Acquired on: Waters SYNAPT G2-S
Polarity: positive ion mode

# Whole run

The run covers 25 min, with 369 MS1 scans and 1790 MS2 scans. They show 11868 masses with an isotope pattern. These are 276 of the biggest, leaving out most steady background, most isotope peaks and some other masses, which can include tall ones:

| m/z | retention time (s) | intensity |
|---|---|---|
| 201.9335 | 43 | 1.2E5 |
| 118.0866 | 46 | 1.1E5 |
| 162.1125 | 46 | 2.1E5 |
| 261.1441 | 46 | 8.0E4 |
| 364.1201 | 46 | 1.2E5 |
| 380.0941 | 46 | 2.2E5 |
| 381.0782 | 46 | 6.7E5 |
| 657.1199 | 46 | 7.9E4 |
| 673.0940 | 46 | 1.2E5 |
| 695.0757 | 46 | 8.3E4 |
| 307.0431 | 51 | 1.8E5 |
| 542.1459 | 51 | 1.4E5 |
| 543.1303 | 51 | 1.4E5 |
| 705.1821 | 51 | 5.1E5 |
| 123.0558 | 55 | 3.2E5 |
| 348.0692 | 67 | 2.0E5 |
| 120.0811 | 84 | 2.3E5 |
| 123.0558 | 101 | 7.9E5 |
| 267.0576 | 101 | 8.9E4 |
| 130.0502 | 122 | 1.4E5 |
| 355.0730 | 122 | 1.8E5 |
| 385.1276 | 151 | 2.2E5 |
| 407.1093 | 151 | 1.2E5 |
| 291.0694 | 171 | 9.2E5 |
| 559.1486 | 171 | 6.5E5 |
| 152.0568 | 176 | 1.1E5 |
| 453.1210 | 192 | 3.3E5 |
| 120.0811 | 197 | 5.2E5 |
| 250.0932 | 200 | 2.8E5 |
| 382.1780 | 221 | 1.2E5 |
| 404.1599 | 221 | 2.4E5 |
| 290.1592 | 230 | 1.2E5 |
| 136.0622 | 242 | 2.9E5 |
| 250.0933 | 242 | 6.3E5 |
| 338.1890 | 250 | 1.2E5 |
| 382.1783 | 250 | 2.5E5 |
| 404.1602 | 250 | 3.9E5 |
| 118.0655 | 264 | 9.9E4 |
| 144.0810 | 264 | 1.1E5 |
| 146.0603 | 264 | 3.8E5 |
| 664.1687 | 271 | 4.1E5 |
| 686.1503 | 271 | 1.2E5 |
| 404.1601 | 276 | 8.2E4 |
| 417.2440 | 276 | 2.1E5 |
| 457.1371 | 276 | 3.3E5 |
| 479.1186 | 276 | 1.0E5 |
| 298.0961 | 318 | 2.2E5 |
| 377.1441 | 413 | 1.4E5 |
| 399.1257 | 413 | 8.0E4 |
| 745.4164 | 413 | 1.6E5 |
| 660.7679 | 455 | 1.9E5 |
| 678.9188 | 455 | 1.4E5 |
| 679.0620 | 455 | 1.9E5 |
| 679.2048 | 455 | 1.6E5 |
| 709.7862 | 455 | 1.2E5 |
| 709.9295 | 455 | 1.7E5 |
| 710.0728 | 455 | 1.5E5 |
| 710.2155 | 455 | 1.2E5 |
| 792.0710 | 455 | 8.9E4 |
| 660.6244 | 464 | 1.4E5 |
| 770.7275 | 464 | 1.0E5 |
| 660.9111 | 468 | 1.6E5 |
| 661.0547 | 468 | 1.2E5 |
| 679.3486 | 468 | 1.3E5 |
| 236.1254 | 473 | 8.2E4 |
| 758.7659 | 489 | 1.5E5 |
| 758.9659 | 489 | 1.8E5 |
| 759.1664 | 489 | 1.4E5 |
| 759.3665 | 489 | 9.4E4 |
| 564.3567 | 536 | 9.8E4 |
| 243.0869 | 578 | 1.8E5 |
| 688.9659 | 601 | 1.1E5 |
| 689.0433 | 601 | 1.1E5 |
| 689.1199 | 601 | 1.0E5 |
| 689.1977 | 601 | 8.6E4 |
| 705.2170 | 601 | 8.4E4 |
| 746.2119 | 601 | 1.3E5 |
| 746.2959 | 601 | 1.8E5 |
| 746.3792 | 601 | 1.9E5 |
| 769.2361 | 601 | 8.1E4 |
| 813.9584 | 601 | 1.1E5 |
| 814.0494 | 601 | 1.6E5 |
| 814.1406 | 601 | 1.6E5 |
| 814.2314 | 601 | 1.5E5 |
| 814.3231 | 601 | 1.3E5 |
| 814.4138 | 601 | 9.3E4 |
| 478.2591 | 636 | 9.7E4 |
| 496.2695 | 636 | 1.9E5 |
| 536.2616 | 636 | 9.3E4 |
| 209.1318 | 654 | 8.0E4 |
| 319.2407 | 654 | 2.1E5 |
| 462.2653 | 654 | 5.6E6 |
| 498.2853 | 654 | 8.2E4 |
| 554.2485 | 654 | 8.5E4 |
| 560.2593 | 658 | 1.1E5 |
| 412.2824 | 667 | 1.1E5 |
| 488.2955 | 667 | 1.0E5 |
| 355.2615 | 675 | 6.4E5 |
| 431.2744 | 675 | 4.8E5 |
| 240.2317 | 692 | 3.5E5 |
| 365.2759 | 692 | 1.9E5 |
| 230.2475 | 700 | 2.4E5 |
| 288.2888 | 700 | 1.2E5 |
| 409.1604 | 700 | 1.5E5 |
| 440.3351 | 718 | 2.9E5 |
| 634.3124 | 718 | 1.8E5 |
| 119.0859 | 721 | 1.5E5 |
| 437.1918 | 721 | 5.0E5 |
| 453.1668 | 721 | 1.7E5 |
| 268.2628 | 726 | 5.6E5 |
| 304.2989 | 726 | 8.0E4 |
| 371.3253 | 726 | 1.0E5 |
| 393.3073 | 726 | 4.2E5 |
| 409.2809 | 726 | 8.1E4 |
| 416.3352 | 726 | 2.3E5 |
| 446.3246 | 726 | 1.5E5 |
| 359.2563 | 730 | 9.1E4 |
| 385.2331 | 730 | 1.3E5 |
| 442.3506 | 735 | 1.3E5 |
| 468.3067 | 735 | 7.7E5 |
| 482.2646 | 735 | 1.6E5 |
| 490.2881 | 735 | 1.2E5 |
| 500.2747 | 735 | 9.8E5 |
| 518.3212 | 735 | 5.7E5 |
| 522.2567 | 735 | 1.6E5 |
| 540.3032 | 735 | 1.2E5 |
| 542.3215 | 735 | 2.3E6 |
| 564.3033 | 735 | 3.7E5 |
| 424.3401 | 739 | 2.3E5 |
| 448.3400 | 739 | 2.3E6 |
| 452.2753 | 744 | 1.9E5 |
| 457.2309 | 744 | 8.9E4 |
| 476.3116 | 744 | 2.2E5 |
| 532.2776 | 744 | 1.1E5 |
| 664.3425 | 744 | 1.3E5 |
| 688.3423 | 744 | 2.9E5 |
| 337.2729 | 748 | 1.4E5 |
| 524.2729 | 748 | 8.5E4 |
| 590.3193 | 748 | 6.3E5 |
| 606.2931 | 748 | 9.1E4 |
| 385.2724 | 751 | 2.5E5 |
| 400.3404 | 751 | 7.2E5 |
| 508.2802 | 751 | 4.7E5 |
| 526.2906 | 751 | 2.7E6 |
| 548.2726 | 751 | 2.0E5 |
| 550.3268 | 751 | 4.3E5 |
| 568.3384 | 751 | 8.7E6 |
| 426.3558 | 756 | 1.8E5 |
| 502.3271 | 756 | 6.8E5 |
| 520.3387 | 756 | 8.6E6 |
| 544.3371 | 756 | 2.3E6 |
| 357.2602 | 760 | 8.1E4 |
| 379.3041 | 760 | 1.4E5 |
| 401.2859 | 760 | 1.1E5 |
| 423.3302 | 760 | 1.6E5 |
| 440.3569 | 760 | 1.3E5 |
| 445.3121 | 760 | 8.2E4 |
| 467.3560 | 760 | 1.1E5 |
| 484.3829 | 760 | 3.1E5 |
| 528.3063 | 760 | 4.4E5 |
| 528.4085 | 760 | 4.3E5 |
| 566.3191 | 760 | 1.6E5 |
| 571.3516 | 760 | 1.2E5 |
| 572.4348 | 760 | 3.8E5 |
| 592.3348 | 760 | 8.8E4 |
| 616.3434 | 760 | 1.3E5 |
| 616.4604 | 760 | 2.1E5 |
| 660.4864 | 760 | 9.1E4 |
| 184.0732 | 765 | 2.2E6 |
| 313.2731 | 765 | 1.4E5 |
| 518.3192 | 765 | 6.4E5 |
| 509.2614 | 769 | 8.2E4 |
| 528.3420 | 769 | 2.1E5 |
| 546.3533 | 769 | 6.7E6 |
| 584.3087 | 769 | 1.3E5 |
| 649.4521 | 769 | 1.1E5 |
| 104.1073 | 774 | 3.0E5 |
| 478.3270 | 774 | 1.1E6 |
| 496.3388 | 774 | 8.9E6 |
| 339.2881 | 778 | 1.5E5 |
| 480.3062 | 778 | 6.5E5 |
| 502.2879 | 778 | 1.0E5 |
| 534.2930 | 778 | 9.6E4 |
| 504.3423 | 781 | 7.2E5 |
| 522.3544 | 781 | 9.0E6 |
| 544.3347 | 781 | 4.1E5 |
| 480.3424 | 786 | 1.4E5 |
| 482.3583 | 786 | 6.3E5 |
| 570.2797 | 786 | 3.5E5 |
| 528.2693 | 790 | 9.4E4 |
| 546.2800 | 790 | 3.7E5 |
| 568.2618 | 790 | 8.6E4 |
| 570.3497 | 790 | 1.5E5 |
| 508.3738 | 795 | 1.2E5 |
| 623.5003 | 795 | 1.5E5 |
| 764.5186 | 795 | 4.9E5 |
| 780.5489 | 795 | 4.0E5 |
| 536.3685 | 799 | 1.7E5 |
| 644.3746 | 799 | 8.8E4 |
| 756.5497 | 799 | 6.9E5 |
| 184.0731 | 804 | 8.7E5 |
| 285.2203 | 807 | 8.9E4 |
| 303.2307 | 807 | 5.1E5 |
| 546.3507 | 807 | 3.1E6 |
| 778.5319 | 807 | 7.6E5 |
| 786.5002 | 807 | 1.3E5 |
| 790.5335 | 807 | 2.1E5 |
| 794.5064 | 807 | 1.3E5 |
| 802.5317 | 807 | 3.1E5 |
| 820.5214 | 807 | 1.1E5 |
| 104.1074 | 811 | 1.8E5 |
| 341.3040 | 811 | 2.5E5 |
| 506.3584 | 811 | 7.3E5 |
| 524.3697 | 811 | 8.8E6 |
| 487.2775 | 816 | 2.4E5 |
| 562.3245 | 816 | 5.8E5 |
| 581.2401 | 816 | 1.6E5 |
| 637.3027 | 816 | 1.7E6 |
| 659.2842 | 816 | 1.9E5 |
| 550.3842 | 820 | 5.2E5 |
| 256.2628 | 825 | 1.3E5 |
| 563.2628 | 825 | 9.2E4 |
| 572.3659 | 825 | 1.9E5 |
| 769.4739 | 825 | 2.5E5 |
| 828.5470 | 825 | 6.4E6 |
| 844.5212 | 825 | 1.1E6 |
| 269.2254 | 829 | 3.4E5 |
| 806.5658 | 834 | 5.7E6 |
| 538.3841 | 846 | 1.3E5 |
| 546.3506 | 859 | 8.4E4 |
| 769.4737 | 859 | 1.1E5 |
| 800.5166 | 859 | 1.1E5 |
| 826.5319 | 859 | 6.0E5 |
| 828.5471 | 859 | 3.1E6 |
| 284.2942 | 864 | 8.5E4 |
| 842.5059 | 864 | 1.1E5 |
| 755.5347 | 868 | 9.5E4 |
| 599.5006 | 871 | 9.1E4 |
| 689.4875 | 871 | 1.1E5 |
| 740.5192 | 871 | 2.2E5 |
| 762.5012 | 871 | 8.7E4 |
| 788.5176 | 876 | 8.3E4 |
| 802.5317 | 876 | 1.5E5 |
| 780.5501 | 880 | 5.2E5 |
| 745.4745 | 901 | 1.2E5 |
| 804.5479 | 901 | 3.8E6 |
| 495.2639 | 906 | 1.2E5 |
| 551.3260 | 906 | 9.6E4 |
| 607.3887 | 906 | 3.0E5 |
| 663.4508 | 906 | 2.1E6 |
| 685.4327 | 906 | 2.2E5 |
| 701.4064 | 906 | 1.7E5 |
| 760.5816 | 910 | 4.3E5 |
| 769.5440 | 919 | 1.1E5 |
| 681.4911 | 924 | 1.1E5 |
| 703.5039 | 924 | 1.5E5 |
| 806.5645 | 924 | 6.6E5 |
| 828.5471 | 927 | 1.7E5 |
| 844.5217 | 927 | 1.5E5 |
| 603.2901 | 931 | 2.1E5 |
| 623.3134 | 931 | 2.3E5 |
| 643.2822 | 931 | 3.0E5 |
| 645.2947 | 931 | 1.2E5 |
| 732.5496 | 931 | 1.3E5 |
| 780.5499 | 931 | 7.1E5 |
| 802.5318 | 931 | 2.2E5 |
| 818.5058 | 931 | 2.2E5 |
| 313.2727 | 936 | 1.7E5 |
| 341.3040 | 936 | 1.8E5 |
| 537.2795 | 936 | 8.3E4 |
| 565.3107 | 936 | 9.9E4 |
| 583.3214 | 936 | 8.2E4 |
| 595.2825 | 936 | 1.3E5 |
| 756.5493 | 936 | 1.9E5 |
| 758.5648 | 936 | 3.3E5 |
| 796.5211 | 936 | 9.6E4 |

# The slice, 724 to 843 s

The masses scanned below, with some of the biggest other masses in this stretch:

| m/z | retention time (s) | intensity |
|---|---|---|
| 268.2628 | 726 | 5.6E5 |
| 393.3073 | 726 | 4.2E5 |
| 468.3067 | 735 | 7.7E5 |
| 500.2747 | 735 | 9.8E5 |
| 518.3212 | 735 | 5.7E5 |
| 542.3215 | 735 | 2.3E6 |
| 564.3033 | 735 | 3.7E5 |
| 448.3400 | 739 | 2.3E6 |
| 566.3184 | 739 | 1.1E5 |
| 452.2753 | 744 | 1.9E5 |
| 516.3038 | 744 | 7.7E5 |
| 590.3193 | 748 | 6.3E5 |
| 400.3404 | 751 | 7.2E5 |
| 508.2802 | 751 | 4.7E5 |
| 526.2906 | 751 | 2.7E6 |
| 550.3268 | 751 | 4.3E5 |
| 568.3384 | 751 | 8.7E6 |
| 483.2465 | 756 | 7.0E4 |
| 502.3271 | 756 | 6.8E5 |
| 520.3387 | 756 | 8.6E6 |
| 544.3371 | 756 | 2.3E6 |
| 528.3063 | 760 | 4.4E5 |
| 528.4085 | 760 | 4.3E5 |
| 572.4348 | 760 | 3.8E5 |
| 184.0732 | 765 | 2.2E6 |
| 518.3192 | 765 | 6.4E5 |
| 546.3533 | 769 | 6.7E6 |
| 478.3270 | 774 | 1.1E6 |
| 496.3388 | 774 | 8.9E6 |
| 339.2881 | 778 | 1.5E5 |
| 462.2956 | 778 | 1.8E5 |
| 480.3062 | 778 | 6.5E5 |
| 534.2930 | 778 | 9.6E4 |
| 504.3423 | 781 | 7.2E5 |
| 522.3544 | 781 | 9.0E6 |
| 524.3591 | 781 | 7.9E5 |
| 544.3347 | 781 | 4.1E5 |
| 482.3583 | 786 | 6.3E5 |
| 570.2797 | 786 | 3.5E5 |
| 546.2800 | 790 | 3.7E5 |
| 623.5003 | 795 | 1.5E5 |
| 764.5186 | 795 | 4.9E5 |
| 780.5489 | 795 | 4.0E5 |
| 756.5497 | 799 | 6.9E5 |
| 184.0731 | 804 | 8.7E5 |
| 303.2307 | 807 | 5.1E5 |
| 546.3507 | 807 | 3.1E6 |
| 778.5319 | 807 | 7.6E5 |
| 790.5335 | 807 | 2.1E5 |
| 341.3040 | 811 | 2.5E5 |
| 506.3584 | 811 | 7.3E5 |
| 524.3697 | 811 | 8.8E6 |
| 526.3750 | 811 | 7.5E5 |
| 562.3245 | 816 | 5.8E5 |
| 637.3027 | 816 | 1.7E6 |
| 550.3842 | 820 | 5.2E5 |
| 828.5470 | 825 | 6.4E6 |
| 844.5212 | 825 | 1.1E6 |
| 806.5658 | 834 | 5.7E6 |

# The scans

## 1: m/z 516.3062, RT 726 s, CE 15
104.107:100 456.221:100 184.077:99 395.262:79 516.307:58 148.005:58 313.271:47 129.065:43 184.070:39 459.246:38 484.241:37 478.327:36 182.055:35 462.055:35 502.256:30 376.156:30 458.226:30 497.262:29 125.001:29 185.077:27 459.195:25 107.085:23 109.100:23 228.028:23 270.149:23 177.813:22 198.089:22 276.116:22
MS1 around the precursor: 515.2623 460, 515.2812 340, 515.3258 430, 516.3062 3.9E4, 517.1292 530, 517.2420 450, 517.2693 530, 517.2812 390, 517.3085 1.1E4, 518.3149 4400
Best ion formula, uncertain: C26H47NO7P+.

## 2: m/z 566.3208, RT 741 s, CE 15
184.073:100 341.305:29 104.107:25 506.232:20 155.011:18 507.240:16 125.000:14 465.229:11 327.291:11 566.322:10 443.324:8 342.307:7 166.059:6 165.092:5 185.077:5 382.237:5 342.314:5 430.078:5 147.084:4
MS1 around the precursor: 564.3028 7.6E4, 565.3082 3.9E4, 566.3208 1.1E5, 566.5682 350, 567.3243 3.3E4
Fragments with one fitting formula: 104.107 C5H14NO+. Possible markers: 104.107 (choline). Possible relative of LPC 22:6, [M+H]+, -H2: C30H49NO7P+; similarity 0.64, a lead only.

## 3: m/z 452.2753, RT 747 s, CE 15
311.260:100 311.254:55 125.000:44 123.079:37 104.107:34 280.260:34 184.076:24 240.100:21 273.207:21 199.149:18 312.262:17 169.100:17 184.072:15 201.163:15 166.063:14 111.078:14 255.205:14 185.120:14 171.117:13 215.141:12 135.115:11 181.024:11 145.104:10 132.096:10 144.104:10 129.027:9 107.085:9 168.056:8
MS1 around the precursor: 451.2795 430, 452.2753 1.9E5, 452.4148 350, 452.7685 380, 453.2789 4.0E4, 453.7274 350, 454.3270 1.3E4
Composition C21H43NO7P+; not identified further. (p = 0.97). Likely class: Glycerophospholipids. A better scan would help confirm this.
Annotated peaks: m/z 311.260 C19H35O3+; m/z 273.207 C15H29O4+; m/z 240.100 C8H19NO5P+; m/z 199.149 C15H19+; m/z 185.120 C13H15N+•; m/z 184.076 C12H10NO+; m/z 171.117 C13H15+; m/z 169.100 C6H18O3P+; m/z 166.063 C5H13NO3P+; m/z 125.000 C2H6O4P+; m/z 107.085 C8H11+; m/z 104.107 C5H14NO+

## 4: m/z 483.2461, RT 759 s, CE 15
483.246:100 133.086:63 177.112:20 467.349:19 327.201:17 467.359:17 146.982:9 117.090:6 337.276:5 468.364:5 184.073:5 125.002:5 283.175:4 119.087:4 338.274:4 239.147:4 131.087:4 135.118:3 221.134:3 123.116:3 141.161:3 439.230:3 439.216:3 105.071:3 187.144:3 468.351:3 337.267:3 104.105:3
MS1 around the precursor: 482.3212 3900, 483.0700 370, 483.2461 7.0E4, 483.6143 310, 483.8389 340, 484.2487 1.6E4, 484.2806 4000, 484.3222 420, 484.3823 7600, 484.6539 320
Best ion formula, uncertain: C23H41NaO7P+. This ion alone may not settle the call. (p = 0.76).
Annotated peaks: m/z 483.246 C23H41NaO7P+ precursor; m/z 337.276 C21H37O3+; m/z 177.112 C8H17O4+; m/z 146.982 C2H5NaO4P+; m/z 133.086 C6H13O3+; m/z 131.087 C10H11+; m/z 117.090 C6H13O2+

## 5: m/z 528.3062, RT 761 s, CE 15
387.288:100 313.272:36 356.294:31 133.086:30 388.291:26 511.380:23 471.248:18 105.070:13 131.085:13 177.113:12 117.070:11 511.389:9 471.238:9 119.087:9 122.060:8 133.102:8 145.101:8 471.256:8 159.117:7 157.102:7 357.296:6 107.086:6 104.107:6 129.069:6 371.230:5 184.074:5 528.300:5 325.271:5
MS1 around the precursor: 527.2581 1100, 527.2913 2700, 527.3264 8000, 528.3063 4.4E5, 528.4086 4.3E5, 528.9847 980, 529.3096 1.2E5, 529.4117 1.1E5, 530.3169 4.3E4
Best ion formula, uncertain: C27H47NO7P+. A better scan would help confirm this. The spectrum may be mixed.

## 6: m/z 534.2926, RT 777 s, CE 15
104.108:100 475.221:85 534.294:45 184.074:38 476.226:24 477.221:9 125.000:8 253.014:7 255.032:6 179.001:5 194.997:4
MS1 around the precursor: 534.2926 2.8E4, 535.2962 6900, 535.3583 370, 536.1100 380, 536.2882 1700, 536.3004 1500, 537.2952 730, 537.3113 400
Tentatively the lipid LPC 16:0 (C24H50NO7P, [M+K]+). (p = 0.60).
Annotated peaks: m/z 534.294 C24H50KNO7P+ precursor; m/z 475.221 C21H41KO7P+ loss of C3H9N; m/z 104.108 C5H14NO+

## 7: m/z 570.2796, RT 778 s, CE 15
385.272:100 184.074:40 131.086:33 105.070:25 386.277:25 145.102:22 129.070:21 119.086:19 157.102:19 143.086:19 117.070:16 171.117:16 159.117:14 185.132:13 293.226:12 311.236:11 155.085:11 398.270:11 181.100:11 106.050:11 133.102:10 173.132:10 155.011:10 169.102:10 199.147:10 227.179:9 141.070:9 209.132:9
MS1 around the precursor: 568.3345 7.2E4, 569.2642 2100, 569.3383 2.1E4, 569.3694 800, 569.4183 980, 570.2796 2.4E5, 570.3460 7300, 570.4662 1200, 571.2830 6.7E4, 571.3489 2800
Composition C28H45NO9P+; not identified further. (p = 0.99). Likely class: Glycerophospholipids.
Annotated peaks: m/z 398.270 C25H36NO3+; m/z 227.179 C17H23+; m/z 209.132 C16H17+; m/z 185.132 C14H17+; m/z 184.074 C5H15NO4P+; m/z 181.100 C7H18O3P+; m/z 173.132 C13H17+; m/z 171.117 C13H15+; m/z 169.102 C13H13+; m/z 159.117 C12H15+; m/z 157.102 C12H13+; m/z 155.085 C12H11+; m/z 155.011 C3H8O5P+; m/z 145.102 C11H13+; m/z 143.086 C11H11+; m/z 141.070 C11H9+; m/z 133.102 C10H13+; m/z 131.086 C10H11+; m/z 129.070 C10H9+; m/z 119.086 C9H11+; m/z 117.070 C9H9+; m/z 106.050 C3H8NO3+; m/z 105.070 C8H9+

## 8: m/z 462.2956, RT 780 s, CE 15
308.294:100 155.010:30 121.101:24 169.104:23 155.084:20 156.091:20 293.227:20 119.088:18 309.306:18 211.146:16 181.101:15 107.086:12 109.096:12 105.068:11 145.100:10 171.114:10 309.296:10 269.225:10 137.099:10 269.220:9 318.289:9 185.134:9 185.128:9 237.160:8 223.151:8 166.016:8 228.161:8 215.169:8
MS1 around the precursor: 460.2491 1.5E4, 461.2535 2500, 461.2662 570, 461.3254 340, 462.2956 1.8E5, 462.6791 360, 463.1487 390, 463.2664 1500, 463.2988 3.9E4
Tentatively the lipid LPE 18:1 (C23H46NO7P, [M+H-H2O]+). This ion alone may not settle the call. (p = 0.51).
Annotated peaks: m/z 308.294 C20H38NO+; m/z 293.227 C22H29+; m/z 269.225 C20H29+; m/z 211.146 C9H24O3P+; m/z 185.134 C14H17+; m/z 181.101 C14H13+; m/z 155.084 C5H16O3P+; m/z 155.010 C3H8O5P+; m/z 121.101 C9H13+; m/z 107.086 C8H11+

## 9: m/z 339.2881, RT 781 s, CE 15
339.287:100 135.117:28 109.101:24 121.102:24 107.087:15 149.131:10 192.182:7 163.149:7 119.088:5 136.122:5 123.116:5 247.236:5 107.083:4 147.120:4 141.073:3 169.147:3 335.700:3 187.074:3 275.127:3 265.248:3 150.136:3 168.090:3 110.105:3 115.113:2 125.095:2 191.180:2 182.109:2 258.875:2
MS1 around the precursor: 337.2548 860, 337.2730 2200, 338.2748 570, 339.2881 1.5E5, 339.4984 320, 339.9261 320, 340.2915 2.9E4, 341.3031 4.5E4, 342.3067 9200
Formula candidates: C21H39O3+ 0.59. If C21H39O3+: assigned product ions: 191.180 C14H23+, 163.149 C12H19+, 135.117 C10H15+, 121.102 C9H13+, 109.101 C8H13+.

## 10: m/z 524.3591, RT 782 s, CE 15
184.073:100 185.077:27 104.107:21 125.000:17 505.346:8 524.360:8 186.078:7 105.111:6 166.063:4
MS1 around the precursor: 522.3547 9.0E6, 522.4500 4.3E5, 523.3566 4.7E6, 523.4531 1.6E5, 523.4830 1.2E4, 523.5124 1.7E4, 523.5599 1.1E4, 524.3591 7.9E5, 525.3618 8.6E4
Best ion formula, uncertain: C26H53NO7P+. The selected precursor is its M+2 isotope peak. (p = 0.89)

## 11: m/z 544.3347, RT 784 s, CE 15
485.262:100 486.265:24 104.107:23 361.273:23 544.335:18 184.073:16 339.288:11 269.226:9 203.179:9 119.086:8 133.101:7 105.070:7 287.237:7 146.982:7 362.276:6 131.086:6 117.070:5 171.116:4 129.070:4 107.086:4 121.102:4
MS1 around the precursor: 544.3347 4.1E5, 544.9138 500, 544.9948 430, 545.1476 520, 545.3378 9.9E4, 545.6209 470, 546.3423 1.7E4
Composition C26H52NNaO7P+; not identified further. This ion alone may not settle the call.

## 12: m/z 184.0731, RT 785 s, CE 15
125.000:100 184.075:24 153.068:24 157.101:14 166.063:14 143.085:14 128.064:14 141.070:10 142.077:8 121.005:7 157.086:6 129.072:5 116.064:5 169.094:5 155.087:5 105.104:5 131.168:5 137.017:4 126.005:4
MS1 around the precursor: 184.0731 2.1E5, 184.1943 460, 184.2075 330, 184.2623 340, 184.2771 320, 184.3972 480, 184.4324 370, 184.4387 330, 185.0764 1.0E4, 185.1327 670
Best ion formula, uncertain: C5H15NO4P+. Possibly formed in the source. (p = 0.62).
Annotated peaks: m/z 184.075 C5H15NO4P+ precursor; m/z 166.063 C5H13NO3P+ loss of H2O; m/z 125.000 C2H6O4P+ loss of C3H9N; m/z 121.005 C3H6O3P+

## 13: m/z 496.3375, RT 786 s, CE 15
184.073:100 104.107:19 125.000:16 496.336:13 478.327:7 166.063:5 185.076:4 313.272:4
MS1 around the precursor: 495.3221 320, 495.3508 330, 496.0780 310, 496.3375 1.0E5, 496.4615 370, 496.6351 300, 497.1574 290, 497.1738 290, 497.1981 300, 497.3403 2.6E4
Elutes with scan 6, and together they fit one molecule, C24H50NO7P, as [M+K]+ there and [M+H]+ here. Level 3: LPC 16:0 | C24H50NO7P | [M+H]+.
Annotated peaks: m/z 496.336 C24H51NO7P+ precursor; m/z 184.073 C5H15NO4P+; m/z 166.063 C5H13NO3P+; m/z 125.000 C2H6O4P+; m/z 104.107 C5H14NO+

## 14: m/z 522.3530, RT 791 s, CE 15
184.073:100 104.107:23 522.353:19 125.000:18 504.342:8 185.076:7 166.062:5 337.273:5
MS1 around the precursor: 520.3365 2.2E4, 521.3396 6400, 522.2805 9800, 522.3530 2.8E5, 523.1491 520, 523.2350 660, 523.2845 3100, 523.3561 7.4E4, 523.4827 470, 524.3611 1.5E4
Fragments are those of a lysophosphatidylcholine. Mass fits LPC 18:1, C26H52NO7P, as [M+H]+.
Annotated peaks: m/z 522.353 C26H53NO7P+ precursor; m/z 337.273 C21H37O3+; m/z 184.073 C5H15NO4P+; m/z 166.062 C5H13NO3P+; m/z 125.000 C2H6O4P+; m/z 104.107 C5H14NO+

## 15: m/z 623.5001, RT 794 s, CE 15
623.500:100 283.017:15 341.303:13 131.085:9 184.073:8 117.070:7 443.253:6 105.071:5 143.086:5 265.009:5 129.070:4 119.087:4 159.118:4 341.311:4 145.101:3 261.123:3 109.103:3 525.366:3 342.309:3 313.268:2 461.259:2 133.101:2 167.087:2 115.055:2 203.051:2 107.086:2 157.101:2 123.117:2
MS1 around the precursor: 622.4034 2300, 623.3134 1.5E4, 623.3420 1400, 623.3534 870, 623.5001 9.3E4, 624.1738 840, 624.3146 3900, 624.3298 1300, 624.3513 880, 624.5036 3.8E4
Fragments with one fitting formula: 167.087 C13H11+, 157.101 C12H13+, 145.101 C11H13+, 143.086 C11H11+, 133.101 C10H13+, 131.085 C10H11+, 129.070 C10H9+, 123.117 C9H15+, 117.070 C9H9+, 115.055 C9H7+, 107.086 C8H11+, 105.071 C8H9+.

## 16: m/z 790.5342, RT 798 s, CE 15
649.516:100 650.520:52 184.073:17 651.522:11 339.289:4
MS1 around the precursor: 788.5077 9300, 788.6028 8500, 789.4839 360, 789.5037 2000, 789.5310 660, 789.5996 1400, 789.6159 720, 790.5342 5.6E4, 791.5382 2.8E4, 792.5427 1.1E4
Composition C45H77NO8P+; not identified further.

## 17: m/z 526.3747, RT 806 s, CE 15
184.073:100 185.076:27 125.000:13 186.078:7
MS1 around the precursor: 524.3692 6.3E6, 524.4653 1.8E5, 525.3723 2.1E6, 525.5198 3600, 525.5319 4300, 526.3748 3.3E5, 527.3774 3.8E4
Best ion formula, uncertain: C26H55NO7P+. (p = 0.89) Likely class: Glycerophospholipids. The selected precursor is its M+2 isotope peak.

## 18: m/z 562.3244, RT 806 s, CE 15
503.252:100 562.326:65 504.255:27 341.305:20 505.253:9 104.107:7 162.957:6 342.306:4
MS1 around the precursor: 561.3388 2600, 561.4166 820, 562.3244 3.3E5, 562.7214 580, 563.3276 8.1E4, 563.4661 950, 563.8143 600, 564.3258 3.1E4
Composition C26H54KNO7P+; not identified further. This ion alone may not settle the call.

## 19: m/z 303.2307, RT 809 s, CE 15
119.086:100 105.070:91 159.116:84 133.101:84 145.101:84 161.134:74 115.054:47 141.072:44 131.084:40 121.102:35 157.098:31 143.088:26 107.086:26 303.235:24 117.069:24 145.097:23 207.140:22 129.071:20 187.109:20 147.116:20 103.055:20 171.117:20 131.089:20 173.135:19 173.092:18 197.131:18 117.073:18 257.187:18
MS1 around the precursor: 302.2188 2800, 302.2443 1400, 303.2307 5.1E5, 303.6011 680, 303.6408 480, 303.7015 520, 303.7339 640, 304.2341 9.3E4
Composition C20H31O2+; not identified further.

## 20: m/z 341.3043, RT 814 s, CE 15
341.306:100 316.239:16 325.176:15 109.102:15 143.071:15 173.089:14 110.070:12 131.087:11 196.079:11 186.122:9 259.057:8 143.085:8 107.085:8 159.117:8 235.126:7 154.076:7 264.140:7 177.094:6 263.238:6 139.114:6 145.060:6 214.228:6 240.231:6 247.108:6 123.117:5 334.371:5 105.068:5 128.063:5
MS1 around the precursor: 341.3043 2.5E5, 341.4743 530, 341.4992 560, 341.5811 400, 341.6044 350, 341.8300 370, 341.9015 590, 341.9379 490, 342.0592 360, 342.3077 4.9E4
Comes out with scan 18, which has this ion among its fragments, so it may be a piece formed before the scan. Going by this scan only: Composition C21H41O3+; not identified further. Possibly formed in the source.

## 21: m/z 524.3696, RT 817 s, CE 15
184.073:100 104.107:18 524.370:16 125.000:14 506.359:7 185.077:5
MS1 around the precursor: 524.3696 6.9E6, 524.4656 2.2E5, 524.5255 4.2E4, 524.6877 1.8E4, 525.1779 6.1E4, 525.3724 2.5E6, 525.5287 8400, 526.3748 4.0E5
[M+H]+ of LPC 18:0, C26H54NO7P (rule-based lipid annotation).
Annotated peaks: m/z 524.370 C26H55NO7P+ precursor; m/z 506.359 C26H53NO6P+ loss of H2O; m/z 184.073 C5H15NO4P+; m/z 125.000 C2H6O4P+; m/z 104.107 C5H14NO+

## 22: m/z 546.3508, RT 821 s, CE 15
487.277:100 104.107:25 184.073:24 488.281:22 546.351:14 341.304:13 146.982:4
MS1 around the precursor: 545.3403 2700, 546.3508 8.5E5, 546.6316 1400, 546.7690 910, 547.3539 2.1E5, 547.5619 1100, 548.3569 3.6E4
Appears at about the same time as scan 21, and together they fit one molecule, C26H54NO7P, as [M+H]+ there and [M+Na]+ here. That would make the ion C26H54NNaO7P+.

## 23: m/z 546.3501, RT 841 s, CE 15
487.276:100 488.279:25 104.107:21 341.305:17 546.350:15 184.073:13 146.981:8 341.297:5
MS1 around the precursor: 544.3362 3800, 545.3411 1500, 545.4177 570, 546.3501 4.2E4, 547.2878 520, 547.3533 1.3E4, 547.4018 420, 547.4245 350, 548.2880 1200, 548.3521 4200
This mass peaks at the same time as that of scan 21, and together they fit one molecule, C26H54NO7P, as [M+H]+ there and [M+Na]+ here. The ion is then C26H54NNaO7P+.

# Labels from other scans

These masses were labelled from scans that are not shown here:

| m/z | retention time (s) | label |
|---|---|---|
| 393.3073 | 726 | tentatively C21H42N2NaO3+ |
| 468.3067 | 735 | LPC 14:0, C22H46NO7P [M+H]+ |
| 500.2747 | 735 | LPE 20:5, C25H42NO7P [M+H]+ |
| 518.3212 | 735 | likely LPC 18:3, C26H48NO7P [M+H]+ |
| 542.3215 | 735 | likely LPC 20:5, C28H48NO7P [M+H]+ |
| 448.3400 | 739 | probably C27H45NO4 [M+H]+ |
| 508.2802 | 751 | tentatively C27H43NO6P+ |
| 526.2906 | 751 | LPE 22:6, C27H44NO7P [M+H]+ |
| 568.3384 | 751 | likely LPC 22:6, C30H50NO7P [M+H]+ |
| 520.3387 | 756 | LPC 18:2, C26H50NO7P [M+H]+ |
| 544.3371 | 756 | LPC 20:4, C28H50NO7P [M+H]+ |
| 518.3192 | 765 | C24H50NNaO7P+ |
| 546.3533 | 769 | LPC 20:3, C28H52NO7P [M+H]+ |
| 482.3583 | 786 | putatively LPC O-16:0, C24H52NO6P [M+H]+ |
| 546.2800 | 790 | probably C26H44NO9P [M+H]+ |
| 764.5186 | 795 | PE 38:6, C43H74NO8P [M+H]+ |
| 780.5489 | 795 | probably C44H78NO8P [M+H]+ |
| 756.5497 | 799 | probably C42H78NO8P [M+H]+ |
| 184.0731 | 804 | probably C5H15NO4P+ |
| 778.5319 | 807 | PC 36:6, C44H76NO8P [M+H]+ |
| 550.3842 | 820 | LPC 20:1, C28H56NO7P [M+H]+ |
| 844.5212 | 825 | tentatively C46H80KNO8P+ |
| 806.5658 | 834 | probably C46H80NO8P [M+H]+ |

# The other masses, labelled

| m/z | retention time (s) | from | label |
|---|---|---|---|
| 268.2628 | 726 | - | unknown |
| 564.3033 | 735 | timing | probably [M+Na]+ of the molecule that gives 542.3215 (likely LPC 20:5) |
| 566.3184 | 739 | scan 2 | unknown |
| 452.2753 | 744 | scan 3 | probably C21H43NO7P+ |
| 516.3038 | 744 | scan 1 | tentatively C26H47NO7P+ |
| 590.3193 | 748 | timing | probably [M+Na]+ of the molecule that gives 568.3384 (likely LPC 22:6) |
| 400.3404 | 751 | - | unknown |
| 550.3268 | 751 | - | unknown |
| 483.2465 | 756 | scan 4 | tentatively C23H41NaO7P+ |
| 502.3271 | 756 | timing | probably [M+H-H2O]+ of the molecule that gives 520.3387 (LPC 18:2) |
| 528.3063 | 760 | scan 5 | tentatively C27H47NO7P+ (the spectrum may be mixed) |
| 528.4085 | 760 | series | likely a PEG-type polymer or detergent, in a series with steps of C2H4O |
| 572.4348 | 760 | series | likely a PEG-type polymer or detergent, in a series with steps of C2H4O |
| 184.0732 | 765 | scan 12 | tentatively C5H15NO4P+ |
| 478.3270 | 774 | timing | probably [M+H-H2O]+ of the molecule that gives 496.3388 (LPC 16:0) |
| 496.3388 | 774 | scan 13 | LPC 16:0, C24H50NO7P [M+H]+ |
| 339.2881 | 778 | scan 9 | unknown |
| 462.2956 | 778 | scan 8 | tentatively LPE 18:1, C23H46NO7P [M+H-H2O]+ |
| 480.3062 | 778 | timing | probably [M+H]+ of the molecule that gives 462.2956 (tentatively LPE 18:1) |
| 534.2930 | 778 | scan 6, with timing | probably [M+K]+ of the molecule that gives 496.3388 (LPC 16:0) |
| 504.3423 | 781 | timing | probably [M+H-H2O]+ of the molecule that gives 522.3544 (LPC 18:1) |
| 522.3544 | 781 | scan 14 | LPC 18:1, C26H52NO7P [M+H]+ |
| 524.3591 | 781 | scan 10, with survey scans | probably an isotope peak of 522.3544 |
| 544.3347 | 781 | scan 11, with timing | probably [M+Na]+ of the molecule that gives 522.3544 (LPC 18:1) |
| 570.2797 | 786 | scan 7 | C28H45NO9P+ |
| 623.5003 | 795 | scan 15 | unknown |
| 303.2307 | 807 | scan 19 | probably C20H31O2+ |
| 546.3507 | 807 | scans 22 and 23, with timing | probably [M+Na]+ of the molecule that gives 524.3697 (LPC 18:0) |
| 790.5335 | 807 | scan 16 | probably C45H77NO8P+ |
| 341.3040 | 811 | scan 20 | probably C21H41O3+ |
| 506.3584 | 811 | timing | probably [M+H-H2O]+ of the molecule that gives 524.3697 (LPC 18:0) |
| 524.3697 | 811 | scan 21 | LPC 18:0, C26H54NO7P [M+H]+ |
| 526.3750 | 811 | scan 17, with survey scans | probably an isotope peak of 524.3697 |
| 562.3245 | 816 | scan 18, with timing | probably [M+K]+ of the molecule that gives 524.3697 (LPC 18:0) |
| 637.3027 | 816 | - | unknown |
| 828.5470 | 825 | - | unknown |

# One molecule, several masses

- At 735 s, 2 masses probably come from one molecule, likely LPC 20:5 (C28H48NO7P): 542.3215 [M+H]+ and 564.3033 [M+Na]+.
- At 751 s, 2 masses probably come from one molecule, likely LPC 22:6 (C30H50NO7P): 568.3384 [M+H]+ and 590.3193 [M+Na]+.
- At 756 s, 2 masses probably come from one molecule, LPC 18:2 (C26H50NO7P): 520.3387 [M+H]+ and 502.3271 [M+H-H2O]+.
- At 774 s, 3 masses probably come from one molecule, LPC 16:0 (C24H50NO7P): 496.3388 [M+H]+, 534.2930 [M+K]+ and 478.3270 [M+H-H2O]+.
- At 778 s, 2 masses probably come from one molecule, tentatively LPE 18:1 (C23H46NO7P): 462.2956 [M+H-H2O]+ and 480.3062 [M+H]+.
- At 781 s, 3 masses probably come from one molecule, LPC 18:1 (C26H52NO7P): 522.3544 [M+H]+, 544.3347 [M+Na]+ and 504.3423 [M+H-H2O]+.
- At 811 s, 4 masses probably come from one molecule, LPC 18:0 (C26H54NO7P): 524.3697 [M+H]+, 546.3507 [M+Na]+, 562.3245 [M+K]+ and 506.3584 [M+H-H2O]+.